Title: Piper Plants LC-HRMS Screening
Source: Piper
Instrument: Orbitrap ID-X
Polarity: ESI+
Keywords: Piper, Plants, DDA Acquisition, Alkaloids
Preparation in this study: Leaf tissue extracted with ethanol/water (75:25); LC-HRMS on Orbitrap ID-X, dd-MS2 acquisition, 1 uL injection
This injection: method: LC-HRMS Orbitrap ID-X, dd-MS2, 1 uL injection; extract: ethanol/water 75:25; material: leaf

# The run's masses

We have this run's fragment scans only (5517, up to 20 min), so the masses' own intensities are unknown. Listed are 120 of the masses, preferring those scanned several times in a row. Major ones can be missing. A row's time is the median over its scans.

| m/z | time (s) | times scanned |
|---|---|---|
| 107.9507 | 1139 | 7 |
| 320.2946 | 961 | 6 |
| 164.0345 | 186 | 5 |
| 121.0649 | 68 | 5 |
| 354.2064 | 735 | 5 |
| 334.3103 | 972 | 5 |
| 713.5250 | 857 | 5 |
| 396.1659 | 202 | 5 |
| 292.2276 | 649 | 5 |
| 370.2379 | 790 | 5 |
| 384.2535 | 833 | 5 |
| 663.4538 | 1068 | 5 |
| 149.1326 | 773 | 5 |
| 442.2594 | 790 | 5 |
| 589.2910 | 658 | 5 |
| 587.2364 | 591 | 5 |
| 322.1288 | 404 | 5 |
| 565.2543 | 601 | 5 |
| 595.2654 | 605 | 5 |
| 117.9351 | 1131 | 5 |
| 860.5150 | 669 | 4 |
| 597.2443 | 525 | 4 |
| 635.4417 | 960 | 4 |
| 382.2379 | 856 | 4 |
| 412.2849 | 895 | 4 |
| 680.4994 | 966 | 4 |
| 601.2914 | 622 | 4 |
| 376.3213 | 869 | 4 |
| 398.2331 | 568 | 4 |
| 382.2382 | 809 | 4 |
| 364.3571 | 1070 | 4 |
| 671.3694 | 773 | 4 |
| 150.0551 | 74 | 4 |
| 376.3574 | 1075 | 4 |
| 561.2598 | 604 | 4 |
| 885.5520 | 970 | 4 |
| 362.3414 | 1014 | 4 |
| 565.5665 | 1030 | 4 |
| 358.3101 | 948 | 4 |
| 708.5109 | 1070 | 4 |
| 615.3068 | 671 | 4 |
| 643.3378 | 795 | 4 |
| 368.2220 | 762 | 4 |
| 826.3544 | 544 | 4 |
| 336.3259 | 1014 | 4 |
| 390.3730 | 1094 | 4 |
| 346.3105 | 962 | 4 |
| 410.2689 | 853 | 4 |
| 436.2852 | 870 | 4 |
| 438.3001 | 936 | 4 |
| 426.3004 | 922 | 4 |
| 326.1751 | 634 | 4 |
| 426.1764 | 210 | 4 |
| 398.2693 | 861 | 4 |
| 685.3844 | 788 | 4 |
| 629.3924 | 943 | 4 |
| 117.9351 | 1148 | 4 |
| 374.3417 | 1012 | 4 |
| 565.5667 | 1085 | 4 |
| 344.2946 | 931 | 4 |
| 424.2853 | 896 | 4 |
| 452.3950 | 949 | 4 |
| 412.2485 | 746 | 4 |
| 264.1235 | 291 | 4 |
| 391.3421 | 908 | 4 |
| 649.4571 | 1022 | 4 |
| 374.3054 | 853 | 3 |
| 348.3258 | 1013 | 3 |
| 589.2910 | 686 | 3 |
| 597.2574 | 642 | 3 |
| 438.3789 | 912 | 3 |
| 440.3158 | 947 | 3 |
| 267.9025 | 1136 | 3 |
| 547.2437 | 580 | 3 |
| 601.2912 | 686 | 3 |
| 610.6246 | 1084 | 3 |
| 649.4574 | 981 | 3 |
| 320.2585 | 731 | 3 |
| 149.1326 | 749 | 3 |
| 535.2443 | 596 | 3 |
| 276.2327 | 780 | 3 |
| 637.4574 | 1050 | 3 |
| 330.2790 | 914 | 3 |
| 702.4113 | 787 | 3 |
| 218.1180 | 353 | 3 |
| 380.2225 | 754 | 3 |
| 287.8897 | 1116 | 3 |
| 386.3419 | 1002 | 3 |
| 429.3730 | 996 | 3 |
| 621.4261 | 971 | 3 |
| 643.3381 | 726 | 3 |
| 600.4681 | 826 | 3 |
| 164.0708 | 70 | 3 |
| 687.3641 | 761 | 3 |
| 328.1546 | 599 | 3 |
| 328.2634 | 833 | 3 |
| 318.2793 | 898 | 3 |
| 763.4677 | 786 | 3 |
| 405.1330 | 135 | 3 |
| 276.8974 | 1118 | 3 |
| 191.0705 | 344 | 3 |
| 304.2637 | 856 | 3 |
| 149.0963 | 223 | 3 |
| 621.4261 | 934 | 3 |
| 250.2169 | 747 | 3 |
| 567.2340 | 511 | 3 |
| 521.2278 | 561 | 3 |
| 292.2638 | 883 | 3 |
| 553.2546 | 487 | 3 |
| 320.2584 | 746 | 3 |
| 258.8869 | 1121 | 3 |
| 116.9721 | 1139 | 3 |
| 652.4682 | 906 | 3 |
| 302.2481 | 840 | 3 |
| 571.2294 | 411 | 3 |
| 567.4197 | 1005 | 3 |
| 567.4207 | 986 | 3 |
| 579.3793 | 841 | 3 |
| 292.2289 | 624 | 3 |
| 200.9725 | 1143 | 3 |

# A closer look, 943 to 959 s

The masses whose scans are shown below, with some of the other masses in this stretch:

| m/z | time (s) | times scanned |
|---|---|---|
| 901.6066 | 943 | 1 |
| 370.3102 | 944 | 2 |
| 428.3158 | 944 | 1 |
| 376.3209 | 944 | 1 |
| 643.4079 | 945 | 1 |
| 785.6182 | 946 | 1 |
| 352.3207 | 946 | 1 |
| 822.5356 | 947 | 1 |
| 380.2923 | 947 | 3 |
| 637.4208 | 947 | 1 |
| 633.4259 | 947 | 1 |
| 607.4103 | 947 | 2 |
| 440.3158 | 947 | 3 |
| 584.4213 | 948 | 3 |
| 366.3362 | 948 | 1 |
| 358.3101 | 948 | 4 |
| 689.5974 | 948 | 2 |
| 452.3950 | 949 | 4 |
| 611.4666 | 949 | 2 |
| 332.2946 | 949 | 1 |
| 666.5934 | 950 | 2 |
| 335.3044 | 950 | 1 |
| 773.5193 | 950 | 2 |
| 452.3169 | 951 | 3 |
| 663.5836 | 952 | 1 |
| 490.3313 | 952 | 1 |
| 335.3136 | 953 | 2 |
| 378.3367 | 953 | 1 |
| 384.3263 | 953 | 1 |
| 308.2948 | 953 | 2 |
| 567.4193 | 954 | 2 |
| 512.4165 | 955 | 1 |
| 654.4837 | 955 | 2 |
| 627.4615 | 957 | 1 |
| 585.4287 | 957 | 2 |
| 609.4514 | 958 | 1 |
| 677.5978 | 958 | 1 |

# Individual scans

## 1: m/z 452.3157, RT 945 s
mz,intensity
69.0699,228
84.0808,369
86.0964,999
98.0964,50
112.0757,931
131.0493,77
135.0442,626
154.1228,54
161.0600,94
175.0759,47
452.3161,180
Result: The ion is C29H42NO3+.
Assigned peaks:
- 69.0699 C5H9+
- 84.0808 C5H10N+
- 86.0964 C5H12N+
- 98.0964 C6H12N+
- 112.0757 C6H10NO+
- 131.0493 C9H7O+
- 135.0442 C8H7O2+
- 154.1228 C9H16NO+
- 161.0600 C10H9O2+
- 175.0759 C11H11O2+
- 452.3161 C29H42NO3+ (precursor)

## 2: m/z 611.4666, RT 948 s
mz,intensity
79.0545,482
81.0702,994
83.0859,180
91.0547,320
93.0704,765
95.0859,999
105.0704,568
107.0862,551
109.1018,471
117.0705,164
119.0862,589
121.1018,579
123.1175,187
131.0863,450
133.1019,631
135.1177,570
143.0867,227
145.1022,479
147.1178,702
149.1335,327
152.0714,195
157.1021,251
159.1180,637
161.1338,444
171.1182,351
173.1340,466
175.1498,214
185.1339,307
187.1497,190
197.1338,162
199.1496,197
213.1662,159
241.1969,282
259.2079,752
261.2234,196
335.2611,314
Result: The ion is C39H63O5+. This scan alone may not settle the call.
Assigned peaks:
- 79.0545 C6H7+
- 81.0702 C6H9+
- 83.0859 C6H11+
- 91.0547 C7H7+
- 93.0704 C7H9+
- 95.0859 C7H11+
- 105.0704 C8H9+
- 107.0862 C8H11+
- 109.1018 C8H13+
- 117.0705 C9H9+
- 119.0862 C9H11+
- 121.1018 C9H13+
- 123.1175 C9H15+
- 131.0863 C10H11+
- 133.1019 C10H13+
- 135.1177 C10H15+

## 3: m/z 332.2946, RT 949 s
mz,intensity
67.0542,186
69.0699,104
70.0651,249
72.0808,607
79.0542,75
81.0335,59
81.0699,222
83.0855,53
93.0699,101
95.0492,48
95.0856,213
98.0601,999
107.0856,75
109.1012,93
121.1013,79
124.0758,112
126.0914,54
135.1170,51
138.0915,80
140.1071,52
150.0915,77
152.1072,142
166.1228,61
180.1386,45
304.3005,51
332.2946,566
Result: C22H38NO+; most likely C22H37NO as [M+H]+. No structure assigned.
Assigned peaks:
- 67.0542 C5H7+
- 69.0699 C5H9+
- 70.0651 C4H8N+
- 72.0808 C4H10N+
- 79.0542 C6H7+
- 81.0335 C5H5O+
- 81.0699 C6H9+
- 83.0855 C6H11+
- 93.0699 C7H9+
- 95.0492 C6H7O+
- 95.0856 C7H11+
- 98.0601 C5H8NO+
- 107.0856 C8H11+
- 109.1012 C8H13+
- 121.1013 C9H13+
- 124.0758 C7H10NO+
- 126.0914 C7H12NO+
- 135.1170 C10H15+ loss of C12H23NO
- 138.0915 C8H12NO+ loss of C14H26
- 140.1071 C8H14NO+ loss of C14H24
- 150.0915 C9H12NO+ loss of C13H26
- 152.1072 C9H14NO+ loss of C13H24
- 166.1228 C10H16NO+ loss of C12H22
- 180.1386 C11H18NO+ loss of C11H20
- 304.3005 C21H38N+ loss of CO
- 332.2946 C22H38NO+ (precursor)

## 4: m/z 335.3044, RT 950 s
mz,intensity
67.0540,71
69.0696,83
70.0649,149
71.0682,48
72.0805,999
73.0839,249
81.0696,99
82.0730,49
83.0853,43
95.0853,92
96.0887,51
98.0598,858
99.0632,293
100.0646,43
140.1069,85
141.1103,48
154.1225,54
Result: Small ions: 154.1225 C9H16NO+, 140.1069 C8H14NO+, 98.0598 C5H8NO+, 95.0853 C7H11+, 81.0696 C6H9+, 72.0805 C4H10N+, 70.0649 C4H8N+, 69.0696 C5H9+, 67.0540 C5H7+. Formula: undetermined. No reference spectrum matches.

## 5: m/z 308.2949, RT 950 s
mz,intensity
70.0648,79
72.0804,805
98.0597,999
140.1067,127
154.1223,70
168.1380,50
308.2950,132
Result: C20H38NO+; most likely C20H37NO as [M+H]+. No structure assigned.
Assigned peaks:
- 70.0648 C4H8N+
- 72.0804 C4H10N+
- 98.0597 C5H8NO+
- 140.1067 C8H14NO+ loss of C12H24
- 154.1223 C9H16NO+ loss of C11H22
- 168.1380 C10H18NO+ loss of C10H20
- 308.2950 C20H38NO+ (precursor)

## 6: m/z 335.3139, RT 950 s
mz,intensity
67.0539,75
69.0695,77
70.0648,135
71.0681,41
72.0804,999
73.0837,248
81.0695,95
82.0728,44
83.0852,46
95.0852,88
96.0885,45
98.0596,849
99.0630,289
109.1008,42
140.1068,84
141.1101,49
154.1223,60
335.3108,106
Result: Small ions: 98.0596 C5H8NO+, 95.0852 C7H11+, 81.0695 C6H9+, 72.0804 C4H10N+, 70.0648 C4H8N+, 69.0695 C5H9+, 67.0539 C5H7+. Formula: undetermined. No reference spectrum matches.

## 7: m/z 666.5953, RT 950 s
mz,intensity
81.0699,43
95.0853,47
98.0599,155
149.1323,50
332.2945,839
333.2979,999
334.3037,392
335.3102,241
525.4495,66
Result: Small ions: 149.1323 C11H17+, 98.0599 C5H8NO+. Formula: undetermined. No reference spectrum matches.

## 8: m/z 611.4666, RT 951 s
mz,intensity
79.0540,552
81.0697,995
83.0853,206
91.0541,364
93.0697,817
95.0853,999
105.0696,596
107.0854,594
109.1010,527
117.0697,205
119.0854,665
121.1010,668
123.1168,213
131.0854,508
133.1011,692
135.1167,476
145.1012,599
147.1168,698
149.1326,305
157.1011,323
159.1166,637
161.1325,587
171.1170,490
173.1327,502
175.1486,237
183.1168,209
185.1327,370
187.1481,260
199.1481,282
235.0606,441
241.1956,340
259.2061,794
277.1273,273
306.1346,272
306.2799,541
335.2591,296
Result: The ion is C39H63O5+.
Assigned peaks:
- 79.0540 C6H7+
- 81.0697 C6H9+
- 83.0853 C6H11+
- 91.0541 C7H7+
- 93.0697 C7H9+
- 95.0853 C7H11+
- 105.0696 C8H9+
- 107.0854 C8H11+
- 109.1010 C8H13+
- 117.0697 C9H9+
- 119.0854 C9H11+
- 121.1010 C9H13+
- 123.1168 C9H15+
- 131.0854 C10H11+
- 133.1011 C10H13+
- 135.1167 C10H15+
- 145.1012 C11H13+
- 147.1168 C11H15+
- 149.1326 C11H17+
- 157.1011 C12H13+
- 159.1166 C12H15+
- 161.1325 C12H17+
- 171.1170 C13H15+
- 173.1327 C13H17+
- 175.1486 C13H19+
- 183.1168 C14H15+
- 185.1327 C14H17+
- 187.1481 C14H19+
- 199.1481 C15H19+
- 235.0606 C12H11O5+
- 241.1956 C18H25+
- 259.2061 C18H27O+
- 335.2591 C21H35O3+

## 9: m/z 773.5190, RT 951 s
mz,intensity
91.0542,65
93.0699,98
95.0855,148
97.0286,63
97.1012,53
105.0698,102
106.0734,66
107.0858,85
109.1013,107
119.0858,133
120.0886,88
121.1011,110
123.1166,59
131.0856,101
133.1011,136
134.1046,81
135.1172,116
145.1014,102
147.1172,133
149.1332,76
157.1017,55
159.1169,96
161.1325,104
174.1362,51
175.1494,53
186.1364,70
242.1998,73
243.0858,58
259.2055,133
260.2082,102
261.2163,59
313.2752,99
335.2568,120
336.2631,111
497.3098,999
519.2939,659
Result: Small ions: 161.1325 C12H17+, 159.1169 C12H15+, 147.1172 C11H15+, 145.1014 C11H13+, 135.1172 C10H15+, 133.1011 C10H13+, 131.0856 C10H11+, 123.1166 C9H15+, 121.1011 C9H13+, 119.0858 C9H11+, 109.1013 C8H13+, 107.0858 C8H11+, 105.0698 C8H9+, 97.1012 C7H13+, 97.0286 C5H5O2+, 95.0855 C7H11+, 93.0699 C7H9+, 91.0542 C7H7+. Formula: undetermined. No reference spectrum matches.

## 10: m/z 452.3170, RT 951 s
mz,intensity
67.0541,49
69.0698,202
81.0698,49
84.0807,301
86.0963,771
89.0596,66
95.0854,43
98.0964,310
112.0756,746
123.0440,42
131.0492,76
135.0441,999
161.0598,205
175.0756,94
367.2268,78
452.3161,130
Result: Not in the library, but it fragments like Piperchabamide c (O=C(C=CC=CCCCCCCC=Cc1ccc2c(c1)OCO2)N1CCCCC1) offset by +56.0626 = +C4H8. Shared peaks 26, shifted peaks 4. That gives C29H41NO3 ([M+H]+). The scaffold is a hypothesis.
Assigned peaks:
- 67.0541 C5H7+
- 69.0698 C5H9+
- 81.0698 C6H9+
- 84.0807 C5H10N+
- 86.0963 C5H12N+
- 95.0854 C7H11+
- 98.0964 C6H12N+
- 112.0756 C6H10NO+
- 131.0492 C9H7O+
- 135.0441 C8H7O2+
- 161.0598 C10H9O2+
- 175.0756 C11H11O2+
- 367.2268 C24H31O3+ loss of C5H11N
- 452.3161 C29H42NO3+ (precursor)

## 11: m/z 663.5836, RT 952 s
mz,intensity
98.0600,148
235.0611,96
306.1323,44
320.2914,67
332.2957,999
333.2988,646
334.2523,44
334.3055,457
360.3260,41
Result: A weak lead: FA 18:3 amide of pyrrolidine, C22H37NO, [2M+H]+. This ion alone may not settle the call.
Assigned peaks:
- 98.0600 C5H8NO+
- 332.2957 C22H38NO+
- 334.2523 C24H32N+
- 360.3260 C24H42NO+

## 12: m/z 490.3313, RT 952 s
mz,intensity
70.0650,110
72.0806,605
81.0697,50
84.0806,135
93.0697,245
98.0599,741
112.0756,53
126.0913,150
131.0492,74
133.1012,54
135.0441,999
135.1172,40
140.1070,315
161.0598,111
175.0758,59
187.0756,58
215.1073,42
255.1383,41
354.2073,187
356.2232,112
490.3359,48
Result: Ranked ion formulas (unconfirmed): C32H44NO3+ 0.72. Top candidate: [M+H]+ of C32H43NO3. Under C32H44NO3+: fragment formulas: 356.2232 C22H30NO3+, 354.2073 C22H28NO3+, 255.1383 C17H19O2+, 215.1073 C14H15O2+, 187.0756 C12H11O2+, 175.0758 C11H11O2+, 161.0598 C10H9O2+, 140.1070 C8H14NO+, 135.1172 C10H15+, 135.0441 C8H7O2+, 133.1012 C10H13+, 131.0492 C9H7O+, 126.0913 C7H12NO+, 112.0756 C6H10NO+, 98.0599 C5H8NO+, 93.0697 C7H9+, 84.0806 C5H10N+, 81.0697 C6H9+, 72.0806 C4H10N+, 70.0650 C4H8N+. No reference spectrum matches.

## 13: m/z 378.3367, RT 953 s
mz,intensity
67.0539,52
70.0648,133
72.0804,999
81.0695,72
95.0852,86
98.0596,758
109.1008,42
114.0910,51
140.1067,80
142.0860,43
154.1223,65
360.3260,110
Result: C24H44NO2+; most likely C24H43NO2 as [M+H]+. No structure assigned.
Assigned peaks:
- 67.0539 C5H7+
- 70.0648 C4H8N+
- 72.0804 C4H10N+
- 81.0695 C6H9+
- 95.0852 C7H11+
- 98.0596 C5H8NO+
- 109.1008 C8H13+
- 114.0910 C6H12NO+
- 140.1067 C8H14NO+
- 142.0860 C7H12NO2+
- 154.1223 C9H16NO+
- 360.3260 C24H42NO+ loss of H2O

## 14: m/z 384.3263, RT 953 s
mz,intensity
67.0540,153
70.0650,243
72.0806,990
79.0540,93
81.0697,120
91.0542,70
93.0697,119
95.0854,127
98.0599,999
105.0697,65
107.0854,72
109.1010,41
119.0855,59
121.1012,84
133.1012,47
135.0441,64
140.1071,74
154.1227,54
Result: A weak lead: FA 22:5 amide of pyrrolidine, C26H41NO, [M+H]+.
Assigned peaks:
- 67.0540 C5H7+
- 70.0650 C4H8N+
- 72.0806 C4H10N+
- 79.0540 C6H7+
- 81.0697 C6H9+
- 91.0542 C7H7+
- 93.0697 C7H9+
- 95.0854 C7H11+
- 98.0599 C5H8NO+
- 105.0697 C8H9+
- 107.0854 C8H11+
- 109.1010 C8H13+
- 119.0855 C9H11+
- 121.1012 C9H13+
- 133.1012 C10H13+
- 140.1071 C8H14NO+
- 154.1227 C9H16NO+

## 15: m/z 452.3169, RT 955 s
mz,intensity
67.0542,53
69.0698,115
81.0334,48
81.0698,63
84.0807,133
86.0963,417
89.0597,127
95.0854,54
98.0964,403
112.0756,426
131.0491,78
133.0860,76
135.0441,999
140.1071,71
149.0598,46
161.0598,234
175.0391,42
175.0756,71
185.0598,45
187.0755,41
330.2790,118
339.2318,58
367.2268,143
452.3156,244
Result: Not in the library, but it fragments like Piperchabamide c (O=C(C=CC=CCCCCCCC=Cc1ccc2c(c1)OCO2)N1CCCCC1) offset by +56.0626 = +C4H8. 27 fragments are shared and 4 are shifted. That gives C29H41NO3 ([M+H]+). The link is tentative.
Assigned peaks:
- 67.0542 C5H7+
- 69.0698 C5H9+
- 81.0334 C5H5O+
- 81.0698 C6H9+
- 84.0807 C5H10N+
- 86.0963 C5H12N+
- 95.0854 C7H11+
- 98.0964 C6H12N+
- 112.0756 C6H10NO+
- 131.0491 C9H7O+
- 135.0441 C8H7O2+
- 140.1071 C8H14NO+
- 161.0598 C10H9O2+
- 175.0756 C11H11O2+
- 185.0598 C12H9O2+
- 187.0755 C12H11O2+
- 339.2318 C23H31O2+ loss of C6H11NO
- 367.2268 C24H31O3+ loss of C5H11N
- 452.3156 C29H42NO3+ (precursor)

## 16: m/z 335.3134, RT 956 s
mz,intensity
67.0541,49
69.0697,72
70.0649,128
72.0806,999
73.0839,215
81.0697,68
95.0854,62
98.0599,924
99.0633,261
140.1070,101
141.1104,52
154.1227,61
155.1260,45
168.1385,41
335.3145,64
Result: Small ions: 98.0599 C5H8NO+, 95.0854 C7H11+, 81.0697 C6H9+, 72.0806 C4H10N+, 70.0649 C4H8N+, 69.0697 C5H9+. Formula: undetermined. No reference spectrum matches.

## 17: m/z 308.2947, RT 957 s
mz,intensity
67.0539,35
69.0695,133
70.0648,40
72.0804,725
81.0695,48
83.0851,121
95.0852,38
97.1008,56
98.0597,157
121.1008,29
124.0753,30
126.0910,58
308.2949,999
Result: The ion is C20H38NO+.
Assigned peaks:
- 67.0539 C5H7+
- 69.0695 C5H9+
- 70.0648 C4H8N+
- 72.0804 C4H10N+
- 81.0695 C6H9+
- 83.0851 C6H11+
- 95.0852 C7H11+
- 97.1008 C7H13+
- 98.0597 C5H8NO+
- 121.1008 C9H13+ loss of C11H25NO
- 124.0753 C7H10NO+ loss of C13H28
- 126.0910 C7H12NO+ loss of C13H26
- 308.2949 C20H38NO+ (precursor)

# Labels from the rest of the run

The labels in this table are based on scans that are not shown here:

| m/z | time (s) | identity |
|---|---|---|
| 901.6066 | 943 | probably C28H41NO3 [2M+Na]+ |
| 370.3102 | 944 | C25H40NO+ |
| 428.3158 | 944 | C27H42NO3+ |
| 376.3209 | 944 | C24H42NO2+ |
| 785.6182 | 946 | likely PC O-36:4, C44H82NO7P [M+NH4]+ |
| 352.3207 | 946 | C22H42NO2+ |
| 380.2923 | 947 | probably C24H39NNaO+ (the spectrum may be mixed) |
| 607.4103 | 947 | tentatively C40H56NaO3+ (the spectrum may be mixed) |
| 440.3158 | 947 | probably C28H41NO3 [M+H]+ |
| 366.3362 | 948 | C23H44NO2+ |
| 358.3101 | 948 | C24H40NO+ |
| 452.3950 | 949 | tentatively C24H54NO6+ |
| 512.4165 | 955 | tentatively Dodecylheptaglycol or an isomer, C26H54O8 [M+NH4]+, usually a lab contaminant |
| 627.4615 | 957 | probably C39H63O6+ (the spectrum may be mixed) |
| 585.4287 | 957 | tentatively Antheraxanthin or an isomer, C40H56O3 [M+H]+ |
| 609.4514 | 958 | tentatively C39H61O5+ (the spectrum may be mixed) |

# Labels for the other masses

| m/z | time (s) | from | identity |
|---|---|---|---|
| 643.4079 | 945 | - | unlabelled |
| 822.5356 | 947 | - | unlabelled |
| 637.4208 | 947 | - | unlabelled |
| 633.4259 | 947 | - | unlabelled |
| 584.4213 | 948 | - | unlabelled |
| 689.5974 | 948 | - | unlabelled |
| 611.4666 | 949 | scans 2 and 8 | probably C39H63O5+ |
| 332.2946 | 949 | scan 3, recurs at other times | probably C22H37NO [M+H]+ (perhaps background, or a peak's tail) |
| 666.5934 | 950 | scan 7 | unlabelled |
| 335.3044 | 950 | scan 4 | unlabelled |
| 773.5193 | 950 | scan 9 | unlabelled |
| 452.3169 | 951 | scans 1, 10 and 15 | probably C29H41NO3 [M+H]+ |
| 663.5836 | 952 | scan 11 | tentatively FA 18:3 amide of pyrrolidine, C22H37NO [2M+H]+ |
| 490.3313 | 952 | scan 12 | unlabelled |
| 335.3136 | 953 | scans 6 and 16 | unlabelled |
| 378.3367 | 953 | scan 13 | probably C24H43NO2 [M+H]+ |
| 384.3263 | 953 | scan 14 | tentatively FA 22:5 amide of pyrrolidine, C26H41NO [M+H]+ |
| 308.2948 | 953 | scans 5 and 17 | probably C20H37NO [M+H]+ |
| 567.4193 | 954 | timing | probably [M+H-H2O]+ of the molecule that gives 585.4287 (tentatively Antheraxanthin or an isomer) |
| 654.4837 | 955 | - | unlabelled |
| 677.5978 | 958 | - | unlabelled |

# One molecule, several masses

- At 957 s, 2 masses probably come from one molecule, tentatively Antheraxanthin or an isomer (C40H56O3): 585.4287 [M+H]+ and 567.4193 [M+H-H2O]+.